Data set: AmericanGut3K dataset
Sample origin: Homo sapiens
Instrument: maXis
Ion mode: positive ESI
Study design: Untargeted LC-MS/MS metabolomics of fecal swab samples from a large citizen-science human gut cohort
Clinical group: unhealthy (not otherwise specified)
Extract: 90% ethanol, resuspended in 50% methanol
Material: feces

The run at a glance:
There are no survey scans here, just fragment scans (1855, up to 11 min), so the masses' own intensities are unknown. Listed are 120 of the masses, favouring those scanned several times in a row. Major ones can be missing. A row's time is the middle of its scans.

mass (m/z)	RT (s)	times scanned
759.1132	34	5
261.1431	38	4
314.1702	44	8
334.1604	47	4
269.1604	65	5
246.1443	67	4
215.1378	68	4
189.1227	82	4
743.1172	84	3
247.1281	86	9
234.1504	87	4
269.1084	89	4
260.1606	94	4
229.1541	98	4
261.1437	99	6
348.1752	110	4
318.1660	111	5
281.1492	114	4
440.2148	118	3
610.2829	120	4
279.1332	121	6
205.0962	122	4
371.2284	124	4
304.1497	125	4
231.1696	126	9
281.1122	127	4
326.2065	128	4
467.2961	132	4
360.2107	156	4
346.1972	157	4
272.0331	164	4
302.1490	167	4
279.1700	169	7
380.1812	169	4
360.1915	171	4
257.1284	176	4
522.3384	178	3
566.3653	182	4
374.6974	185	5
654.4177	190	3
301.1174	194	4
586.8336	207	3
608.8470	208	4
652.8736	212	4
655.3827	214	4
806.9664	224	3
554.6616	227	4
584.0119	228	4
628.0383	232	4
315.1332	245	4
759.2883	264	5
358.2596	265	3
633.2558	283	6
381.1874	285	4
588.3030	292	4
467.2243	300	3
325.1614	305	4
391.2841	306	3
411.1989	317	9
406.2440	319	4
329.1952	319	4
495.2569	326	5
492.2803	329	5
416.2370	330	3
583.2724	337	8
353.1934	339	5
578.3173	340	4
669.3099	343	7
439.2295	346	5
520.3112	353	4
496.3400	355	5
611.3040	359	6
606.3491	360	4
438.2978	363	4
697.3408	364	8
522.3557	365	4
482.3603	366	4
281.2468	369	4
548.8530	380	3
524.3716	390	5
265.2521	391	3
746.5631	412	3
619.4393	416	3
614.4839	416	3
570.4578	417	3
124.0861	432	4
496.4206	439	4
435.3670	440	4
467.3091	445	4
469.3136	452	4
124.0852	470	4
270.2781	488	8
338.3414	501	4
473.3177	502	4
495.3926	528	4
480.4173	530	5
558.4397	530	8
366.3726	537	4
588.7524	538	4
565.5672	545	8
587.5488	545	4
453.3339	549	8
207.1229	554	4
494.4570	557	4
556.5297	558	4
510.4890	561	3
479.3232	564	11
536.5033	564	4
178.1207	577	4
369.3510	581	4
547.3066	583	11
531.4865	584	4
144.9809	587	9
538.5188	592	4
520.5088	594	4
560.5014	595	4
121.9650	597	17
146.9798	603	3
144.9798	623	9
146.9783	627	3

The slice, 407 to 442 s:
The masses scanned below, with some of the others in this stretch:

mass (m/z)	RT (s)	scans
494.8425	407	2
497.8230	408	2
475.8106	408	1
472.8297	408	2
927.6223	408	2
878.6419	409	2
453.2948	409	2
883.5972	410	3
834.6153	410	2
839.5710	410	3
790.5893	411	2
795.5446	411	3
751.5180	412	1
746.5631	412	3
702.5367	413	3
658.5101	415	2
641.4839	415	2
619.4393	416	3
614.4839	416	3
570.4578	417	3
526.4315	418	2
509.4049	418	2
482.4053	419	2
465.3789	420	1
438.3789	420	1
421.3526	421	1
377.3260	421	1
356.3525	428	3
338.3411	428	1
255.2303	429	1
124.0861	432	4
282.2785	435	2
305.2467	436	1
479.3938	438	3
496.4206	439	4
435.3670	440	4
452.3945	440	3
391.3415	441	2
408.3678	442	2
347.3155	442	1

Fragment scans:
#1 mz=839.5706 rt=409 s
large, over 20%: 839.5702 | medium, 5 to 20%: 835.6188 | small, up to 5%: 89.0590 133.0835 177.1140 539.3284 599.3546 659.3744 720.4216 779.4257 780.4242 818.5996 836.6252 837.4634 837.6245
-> Ion formula probably C41H84NaO15+. This ion alone may not settle the call.

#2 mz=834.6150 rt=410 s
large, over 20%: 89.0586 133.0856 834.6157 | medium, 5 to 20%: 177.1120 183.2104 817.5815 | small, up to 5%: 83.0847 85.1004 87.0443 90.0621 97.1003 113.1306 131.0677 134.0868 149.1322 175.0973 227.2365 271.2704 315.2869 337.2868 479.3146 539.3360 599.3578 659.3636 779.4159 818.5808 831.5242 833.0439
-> Ion formula probably C41H88NO15+. Estimated probability 0.68.
Peaks: 83.0847 C6H11+; 85.1004 C6H13+; 87.0443 C4H7O2+; 89.0586 C4H9O2+; 97.1003 C7H13+; 133.0856 C6H13O3+; 149.1322 C11H17+; 175.0973 C11H13NO+•; 183.2104 C13H27+; 227.2365 C15H31O+; 315.2869 C19H39O3+; 337.2868 C25H37+; 817.5815 C41H85O15+ (NH3 lost); 818.5808 C40H84NO15+ (CH4 lost); 834.6157 C41H88NO15+ (precursor)
Structure candidates for C41H84O15 [M+NH4]+, most likely first: 0.32 CCCCCCCCCCCCCOCCOCCOCCOCCOCCOCCOCCOCCOCCOCCOCCOCCOCCOCCO; 0.05 CC(C)CCCCCCCCCCOCCOCCOCCOCCOCCOCCOCCOCCOCCOCCOCCOCCOCCOCCO; 0.63 none of these

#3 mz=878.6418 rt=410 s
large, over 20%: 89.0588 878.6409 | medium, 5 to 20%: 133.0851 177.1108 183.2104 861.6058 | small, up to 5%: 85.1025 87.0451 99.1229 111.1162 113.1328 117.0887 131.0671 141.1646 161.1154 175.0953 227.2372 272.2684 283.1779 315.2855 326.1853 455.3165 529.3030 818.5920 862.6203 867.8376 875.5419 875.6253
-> Likely formula C43H88O16 ([M+NH4]+, ion C43H92NO16+). A better scan would help confirm this. Estimated probability 0.70.
Peaks: 89.0588 C4H9O2+; 111.1162 C8H15+; 113.1328 C8H17+; 133.0851 C6H13O3+; 161.1154 C8H17O3+; 175.0953 C8H15O4+; 183.2104 C13H27+; 227.2372 C15H31O+; 861.6058 C43H89O16+ (NH3 lost); 878.6409 C43H92NO16+ (precursor)
Structure candidates for C43H88O16 [M+NH4]+, most likely first: 0.20 CCCCCCCCCCCCCOCCOCCOCCOCCOCCOCCOCCOCCOCCOCCOCCOCCOCCOCCOCCO; 0.80 none of these

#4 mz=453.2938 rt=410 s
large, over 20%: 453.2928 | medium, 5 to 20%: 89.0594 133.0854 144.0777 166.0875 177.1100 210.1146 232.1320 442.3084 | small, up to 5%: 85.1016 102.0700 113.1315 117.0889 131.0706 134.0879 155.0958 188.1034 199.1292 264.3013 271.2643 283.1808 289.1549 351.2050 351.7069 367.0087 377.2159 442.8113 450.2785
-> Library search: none. No confident formula. Low-mass fragments fit 131.0706 C6H11O3+, 113.1315 C8H17+, 89.0594 C4H9O2+, 85.1016 C6H13+.

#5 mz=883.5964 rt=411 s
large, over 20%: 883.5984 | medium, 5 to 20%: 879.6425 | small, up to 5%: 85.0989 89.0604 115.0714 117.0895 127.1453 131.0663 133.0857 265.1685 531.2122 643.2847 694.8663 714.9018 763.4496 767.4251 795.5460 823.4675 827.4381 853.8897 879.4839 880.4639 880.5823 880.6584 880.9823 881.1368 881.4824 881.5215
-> Comes out with scan 3, and the two masses fit one molecule, C43H88O16, as [M+NH4]+ there and [M+Na]+ here. The ion is then C43H88NaO16+.

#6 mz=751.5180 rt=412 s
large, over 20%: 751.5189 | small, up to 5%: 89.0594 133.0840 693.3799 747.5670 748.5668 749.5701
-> The ion is C37H76NaO13+. This ion alone may not settle the call.

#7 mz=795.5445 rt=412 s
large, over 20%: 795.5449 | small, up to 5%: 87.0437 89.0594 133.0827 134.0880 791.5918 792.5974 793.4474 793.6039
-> The ion is C39H80NaO14+. This ion alone may not settle the call.

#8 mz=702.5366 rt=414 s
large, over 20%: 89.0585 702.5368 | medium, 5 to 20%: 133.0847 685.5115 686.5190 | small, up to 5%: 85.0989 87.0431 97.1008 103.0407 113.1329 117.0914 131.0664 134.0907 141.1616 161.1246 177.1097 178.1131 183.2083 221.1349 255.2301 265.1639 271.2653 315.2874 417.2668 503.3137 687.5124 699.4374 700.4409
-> Likely formula C35H72O12 ([M+NH4]+, ion C35H76NO12+). A better scan would help confirm this. Estimated probability 0.70.
Peaks: 87.0431 C4H7O2+; 89.0585 C4H9O2+; 97.1008 C7H13+; 113.1329 C8H17+; 117.0914 C6H13O2+; 133.0847 C6H13O3+; 255.2301 C16H31O2+; 265.1639 C12H25O6+; 315.2874 C19H39O3+; 702.5368 C35H76NO12+ (precursor)
Structure candidates for C35H72O12 [M+NH4]+, most likely first: 0.13 CCCCCCCCCCCCCOCCOCCOCCOCCOCCOCCOCCOCCOCCOCCOCCO; 0.04 CC(C)CCCCCCCCCCOCCOCCOCCOCCOCCOCCOCCOCCOCCOCCOCCO; 0.83 none of these

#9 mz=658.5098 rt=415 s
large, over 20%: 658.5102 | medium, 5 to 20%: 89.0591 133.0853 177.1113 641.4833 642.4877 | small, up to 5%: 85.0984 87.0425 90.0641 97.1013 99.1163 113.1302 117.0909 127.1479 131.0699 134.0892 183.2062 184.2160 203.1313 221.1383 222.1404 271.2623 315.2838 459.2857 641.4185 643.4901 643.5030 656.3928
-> [M+NH4]+ of C33H68O11; a weak lead is C13-Alcohol-10-ethoxylate, CCCCCCCCCCCCCOCCOCCOCCOCCOCCOCCOCCOCCOCCOCCO or something close to it. Estimated probability 0.52. Class: Organooxygen compounds.
Peaks: 89.0591 C4H9O2+; 97.1013 C7H13+; 99.1163 C7H15+; 117.0909 C6H13O2+; 127.1479 C9H19+; 131.0699 C6H11O3+; 133.0853 C6H13O3+; 221.1383 C10H21O5+; 271.2623 C17H35O2+; 641.4833 C33H69O11+ (NH3 lost); 658.5102 C33H72NO11+ (precursor)
Structure candidates for C33H68O11 [M+NH4]+, most likely first: 0.40 C13-Alcohol-10-ethoxylate, CCCCCCCCCCCCCOCCOCCOCCOCCOCCOCCOCCOCCOCCOCCO; 0.07 CC(C)CCCCCCCCCCOCCOCCOCCOCCOCCOCCOCCOCCOCCOCCO; 0.53 none of these

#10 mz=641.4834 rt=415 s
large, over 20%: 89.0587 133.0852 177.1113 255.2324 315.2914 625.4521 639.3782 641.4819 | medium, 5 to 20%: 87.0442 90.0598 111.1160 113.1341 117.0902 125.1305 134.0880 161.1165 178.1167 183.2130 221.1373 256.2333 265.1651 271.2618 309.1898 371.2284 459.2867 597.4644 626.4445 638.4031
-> Elutes with scan 9, and together they fit one molecule, C33H68O11, as [M+NH4]+ there and [M+H]+ here. That would make the ion C33H69O11+.
Peaks: 87.0442 C4H7O2+; 89.0587 C4H9O2+; 111.1160 C8H15+; 117.0902 C6H13O2+; 133.0852 C6H13O3+; 161.1165 C8H17O3+; 221.1373 C10H21O5+; 271.2618 C17H35O2+; 309.1898 C14H29O7+; 625.4521 C32H65O11+ (CH4 lost); 641.4819 C33H69O11+ (precursor)
Structure candidates for C33H68O11 [M+H]+, most likely first: 0.30 C13-Alcohol-10-ethoxylate, CCCCCCCCCCCCCOCCOCCOCCOCCOCCOCCOCCOCCOCCOCCO; 0.03 CC(C)CCCCCCCCCCOCCOCCOCCOCCOCCOCCOCCOCCOCCOCCO; 0.67 none of these

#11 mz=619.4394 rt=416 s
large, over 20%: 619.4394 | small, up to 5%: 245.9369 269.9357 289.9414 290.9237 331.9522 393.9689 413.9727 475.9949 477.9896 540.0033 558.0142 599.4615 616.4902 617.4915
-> The ion is C31H64NaO10+. This ion alone may not settle the call.

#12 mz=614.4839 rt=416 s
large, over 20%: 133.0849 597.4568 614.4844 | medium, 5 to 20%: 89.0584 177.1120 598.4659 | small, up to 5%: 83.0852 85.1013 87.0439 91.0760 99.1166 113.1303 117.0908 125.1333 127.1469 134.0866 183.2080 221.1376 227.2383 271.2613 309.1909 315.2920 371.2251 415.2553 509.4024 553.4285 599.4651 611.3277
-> [M+NH4]+ of C31H64O10; a weak lead is CCCCCCCCCCCCCOCCOCCOCCOCCOCCOCCOCCOCCOCCO or something close to it. Estimated probability 0.51. Class: Organooxygen compounds.
Peaks: 83.0852 C6H11+; 85.1013 C6H13+; 87.0439 C4H7O2+; 89.0584 C4H9O2+; 117.0908 C6H13O2+; 127.1469 C9H19+; 133.0849 C6H13O3+; 221.1376 C10H21O5+; 271.2613 C17H35O2+; 371.2251 C16H35O9+; 553.4285 C29H61O9+ (C2H7NO lost); 597.4568 C31H65O10+ (NH3 lost); 614.4844 C31H68NO10+ (precursor)
Structure candidates for C31H64O10 [M+NH4]+, most likely first: 0.37 CCCCCCCCCCCCCOCCOCCOCCOCCOCCOCCOCCOCCOCCO; 0.06 CC(C)CCCCCCCCCCOCCOCCOCCOCCOCCOCCOCCOCCOCCO; 0.04 CCCCCCCCCCC(C)COCCOCCOCCOCCOCCOCCOCCOCCOCCO; 0.53 none of these

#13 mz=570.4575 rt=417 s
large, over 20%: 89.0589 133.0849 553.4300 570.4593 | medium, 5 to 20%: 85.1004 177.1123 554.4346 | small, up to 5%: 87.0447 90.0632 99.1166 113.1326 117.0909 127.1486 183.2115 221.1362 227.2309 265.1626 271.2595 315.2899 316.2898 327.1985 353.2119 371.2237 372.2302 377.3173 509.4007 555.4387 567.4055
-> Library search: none. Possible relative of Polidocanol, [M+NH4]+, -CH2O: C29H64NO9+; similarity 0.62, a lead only. No confident formula. Precursor loses NH3 to 553.4300. Low-mass fragments fit 89.0589 C4H9O2+, 85.1004 C6H13+.

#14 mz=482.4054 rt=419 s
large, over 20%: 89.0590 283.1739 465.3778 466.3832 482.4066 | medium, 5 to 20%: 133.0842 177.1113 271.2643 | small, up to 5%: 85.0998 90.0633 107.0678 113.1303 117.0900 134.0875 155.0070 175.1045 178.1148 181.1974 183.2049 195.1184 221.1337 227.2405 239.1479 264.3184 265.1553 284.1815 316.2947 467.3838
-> Ion formula probably C25H56NO7+. The call may need more than this one scan. Estimated probability 0.52.
Peaks: 283.1739 C12H27O7+ (C13H29N lost); 465.3778 C25H53O7+ (NH3 lost); 482.4066 C25H56NO7+ (precursor)
Structure candidates for C25H52O7 [M+NH4]+, most likely first: 0.09 CCCCCCCCCCCCCOCCOCCOCCOCCOCCOCCO; 0.03 CCCCCCCCCCCC(C)OCCOCCOCCOCCOCCOCCO (in silico); 0.88 none of these

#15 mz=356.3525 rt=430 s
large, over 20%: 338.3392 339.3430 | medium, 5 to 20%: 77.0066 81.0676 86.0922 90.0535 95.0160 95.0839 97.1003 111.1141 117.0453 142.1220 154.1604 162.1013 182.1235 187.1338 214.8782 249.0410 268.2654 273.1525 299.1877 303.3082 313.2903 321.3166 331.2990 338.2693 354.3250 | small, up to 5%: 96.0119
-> Likely formula C22H45NO2 ([M+H]+, ion C22H46NO2+). Estimated probability 0.82.
Peaks: 90.0535 C3H8NO2+; 97.1003 C7H13+; 142.1220 C8H16NO+; 338.3392 C22H44NO+ (H2O lost)

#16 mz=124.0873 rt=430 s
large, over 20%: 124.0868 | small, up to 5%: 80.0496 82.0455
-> Likely formula C6H9N3 ([M+H]+, ion C6H10N3+). A better scan would help confirm this. Estimated probability 0.83.
Peaks: 80.0496 C5H6N+ (CH4N2 lost); 124.0868 C6H10N3+ (precursor)
Structure candidates for C6H9N3 [M+H]+, most likely first: 0.24 benzene-1,3,5-triamine, Nc1cc(N)cc(N)c1; 0.20 benzene-1,2,4-triamine, Nc1ccc(N)c(N)c1; 0.56 none of these

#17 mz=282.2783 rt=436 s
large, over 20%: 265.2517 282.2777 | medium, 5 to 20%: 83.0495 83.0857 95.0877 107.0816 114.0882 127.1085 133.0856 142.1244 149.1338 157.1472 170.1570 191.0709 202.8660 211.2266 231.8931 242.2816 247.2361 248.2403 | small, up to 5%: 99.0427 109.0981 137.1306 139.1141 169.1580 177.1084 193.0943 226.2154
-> Likely the lipid FA 18:1 amide (C18H35NO, [M+H]+).

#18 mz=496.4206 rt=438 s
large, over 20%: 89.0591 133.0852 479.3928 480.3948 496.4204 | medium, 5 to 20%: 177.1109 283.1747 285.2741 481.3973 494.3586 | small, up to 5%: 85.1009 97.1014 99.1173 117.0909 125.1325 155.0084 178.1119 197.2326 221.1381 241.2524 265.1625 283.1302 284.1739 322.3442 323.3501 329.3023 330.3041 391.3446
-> [M+NH4]+ of C26H54O7; a weak lead is 3,6,9,12,15,18-Hexaoxadotriacontan-1-ol, CCCCCCCCCCCCCCOCCOCCOCCOCCOCCOCCO or something close to it. Estimated probability 0.66.
Peaks: 283.1747 C12H27O7+; 479.3928 C26H55O7+ (NH3 lost); 496.4204 C26H58NO7+ (precursor)

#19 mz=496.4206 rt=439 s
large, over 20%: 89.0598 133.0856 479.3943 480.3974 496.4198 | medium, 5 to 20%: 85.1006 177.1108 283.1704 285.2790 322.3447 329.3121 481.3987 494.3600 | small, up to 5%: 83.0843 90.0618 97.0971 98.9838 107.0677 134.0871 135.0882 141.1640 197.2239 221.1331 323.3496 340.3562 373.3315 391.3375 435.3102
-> [M+NH4]+ of C26H54O7; a weak lead is 3,6,9,12,15,18-Hexaoxadotriacontan-1-ol, CCCCCCCCCCCCCCOCCOCCOCCOCCOCCOCCO or something close to it. Estimated probability 0.65. Class: Organooxygen compounds.
Peaks: 85.1006 C6H13+; 479.3943 C26H55O7+ (NH3 lost); 496.4198 C26H58NO7+ (precursor)

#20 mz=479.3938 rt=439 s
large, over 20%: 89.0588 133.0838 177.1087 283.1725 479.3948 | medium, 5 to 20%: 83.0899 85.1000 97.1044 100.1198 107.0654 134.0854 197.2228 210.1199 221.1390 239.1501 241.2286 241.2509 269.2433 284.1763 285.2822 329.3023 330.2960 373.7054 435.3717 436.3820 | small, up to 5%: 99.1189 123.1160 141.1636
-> Appears at about the same time as scan 18, and together they fit one molecule, C26H54O7, as [M+NH4]+ there and [M+H]+ here. The ion is then C26H55O7+.

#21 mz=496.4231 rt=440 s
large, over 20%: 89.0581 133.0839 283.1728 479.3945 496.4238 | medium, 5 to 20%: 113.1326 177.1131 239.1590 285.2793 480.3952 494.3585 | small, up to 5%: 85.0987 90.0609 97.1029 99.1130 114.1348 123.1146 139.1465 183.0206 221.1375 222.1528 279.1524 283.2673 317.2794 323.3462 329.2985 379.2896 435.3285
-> Likely formula C26H54O7 ([M+NH4]+, ion C26H58NO7+). A better scan would help confirm this. Estimated probability 0.70.
Peaks: 113.1326 C8H17+; 283.1728 C12H27O7+; 479.3945 C26H55O7+ (NH3 lost); 496.4238 C26H58NO7+ (precursor)
Structure candidates for C26H54O7 [M+NH4]+, most likely first: 0.24 3,6,9,12,15,18-Hexaoxadotriacontan-1-ol, CCCCCCCCCCCCCCOCCOCCOCCOCCOCCOCCO; 0.76 none of these

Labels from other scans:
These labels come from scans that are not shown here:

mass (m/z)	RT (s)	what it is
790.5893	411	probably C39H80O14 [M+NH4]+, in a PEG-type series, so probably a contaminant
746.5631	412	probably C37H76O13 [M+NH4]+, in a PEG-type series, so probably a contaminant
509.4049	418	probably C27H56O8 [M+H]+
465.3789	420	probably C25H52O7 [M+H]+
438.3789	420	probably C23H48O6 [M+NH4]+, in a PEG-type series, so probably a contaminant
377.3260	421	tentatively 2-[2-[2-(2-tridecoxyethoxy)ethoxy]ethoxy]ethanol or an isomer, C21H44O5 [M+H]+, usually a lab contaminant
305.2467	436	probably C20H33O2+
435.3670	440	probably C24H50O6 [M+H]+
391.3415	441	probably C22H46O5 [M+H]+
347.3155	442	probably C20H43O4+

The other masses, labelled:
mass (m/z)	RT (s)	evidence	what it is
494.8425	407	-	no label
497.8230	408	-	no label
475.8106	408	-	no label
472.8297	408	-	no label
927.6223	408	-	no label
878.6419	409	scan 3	probably C43H88O16 [M+NH4]+, in a PEG-type series, so probably a contaminant
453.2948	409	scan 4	no label
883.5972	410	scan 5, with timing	probably [M+Na]+ of the molecule that gives 878.6419 (C43H88O16), in a PEG-type series, so probably a contaminant
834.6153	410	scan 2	tentatively C41H88NO15+, in a PEG-type series, so probably a contaminant
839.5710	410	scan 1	tentatively C41H84NaO15+
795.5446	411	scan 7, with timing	probably [M+Na]+ of the molecule that gives 790.5893 (C39H80O14), in a PEG-type series, so probably a contaminant
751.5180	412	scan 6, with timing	probably [M+Na]+ of the molecule that gives 746.5631 (C37H76O13), in a PEG-type series, so probably a contaminant
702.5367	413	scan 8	probably C35H72O12 [M+NH4]+, in a PEG-type series, so probably a contaminant
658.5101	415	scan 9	tentatively C13-Alcohol-10-ethoxylate or an isomer, C33H68O11 [M+NH4]+, usually a lab contaminant
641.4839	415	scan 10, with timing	probably [M+H]+ of the molecule that gives 658.5101 (tentatively C13-Alcohol-10-ethoxylate or an isomer), usually a lab contaminant
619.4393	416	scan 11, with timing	probably [M+Na]+ of the molecule that gives 614.4839 (tentatively CCCCCCCCCCCCCOCCOCCOCCOCCOCCOCCOCCOCCOCCO or an isomer), usually a lab contaminant
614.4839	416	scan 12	tentatively CCCCCCCCCCCCCOCCOCCOCCOCCOCCOCCOCCOCCOCCO or an isomer, C31H64O10 [M+NH4]+, usually a lab contaminant
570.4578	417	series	likely an ethoxylated polymer, in a series 44.026 Da apart in neutral mass
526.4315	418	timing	probably [M+NH4]+ of the molecule that gives 509.4049 (C27H56O8)
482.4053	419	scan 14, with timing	probably [M+NH4]+ of the molecule that gives 465.3789 (C25H52O7)
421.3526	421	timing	probably [M+H]+ of the molecule that gives 438.3789 (C23H48O6), in a PEG-type series, so probably a contaminant
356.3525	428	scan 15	probably C22H45NO2 [M+H]+
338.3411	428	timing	probably [M+H-H2O]+ of the molecule that gives 356.3525 (C22H45NO2)
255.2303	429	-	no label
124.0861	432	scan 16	probably C6H9N3 [M+H]+
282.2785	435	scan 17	likely FA 18:1 amide, C18H35NO [M+H]+, usually a lab contaminant
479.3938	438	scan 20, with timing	probably [M+H]+ of the molecule that gives 496.4206 (tentatively 3,6,9,12,15,18-Hexaoxadotriacontan-1-ol or an isomer), usually a lab contaminant
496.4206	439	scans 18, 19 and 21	tentatively 3,6,9,12,15,18-Hexaoxadotriacontan-1-ol or an isomer, C26H54O7 [M+NH4]+, usually a lab contaminant
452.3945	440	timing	probably [M+NH4]+ of the molecule that gives 435.3670 (C24H50O6)
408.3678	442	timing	probably [M+NH4]+ of the molecule that gives 391.3415 (C22H46O5)

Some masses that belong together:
- At 409 s, 2 masses probably come from one molecule, C43H88O16, in a PEG-type series, so probably a contaminant: 878.6419 [M+NH4]+ and 883.5972 [M+Na]+.
- At 411 s, 2 masses probably come from one molecule, C39H80O14, in a PEG-type series, so probably a contaminant: 790.5893 [M+NH4]+ and 795.5446 [M+Na]+.
- At 412 s, 2 masses probably come from one molecule, C37H76O13, in a PEG-type series, so probably a contaminant: 746.5631 [M+NH4]+ and 751.5180 [M+Na]+.
- At 415 s, 2 masses probably come from one molecule, tentatively C13-Alcohol-10-ethoxylate or an isomer (C33H68O11), usually a lab contaminant: 658.5101 [M+NH4]+ and 641.4839 [M+H]+.
- At 416 s, 2 masses probably come from one molecule, tentatively CCCCCCCCCCCCCOCCOCCOCCOCCOCCOCCOCCOCCOCCO or an isomer (C31H64O10), usually a lab contaminant: 614.4839 [M+NH4]+ and 619.4393 [M+Na]+.
- At 418 s, 2 masses probably come from one molecule, C27H56O8: 509.4049 [M+H]+ and 526.4315 [M+NH4]+.
- At 420 s, 2 masses probably come from one molecule, C25H52O7: 465.3789 [M+H]+ and 482.4053 [M+NH4]+.
- At 420 s, 2 masses probably come from one molecule, C23H48O6, in a PEG-type series, so probably a contaminant: 438.3789 [M+NH4]+ and 421.3526 [M+H]+.
- At 428 s, 2 masses probably come from one molecule, C22H45NO2: 356.3525 [M+H]+ and 338.3411 [M+H-H2O]+.
- At 439 s, 2 masses probably come from one molecule, tentatively 3,6,9,12,15,18-Hexaoxadotriacontan-1-ol or an isomer (C26H54O7), usually a lab contaminant: 496.4206 [M+NH4]+ and 479.3938 [M+H]+.
- At 440 s, 2 masses probably come from one molecule, C24H50O6: 435.3670 [M+H]+ and 452.3945 [M+NH4]+.
- At 441 s, 2 masses probably come from one molecule, C22H46O5: 391.3415 [M+H]+ and 408.3678 [M+NH4]+.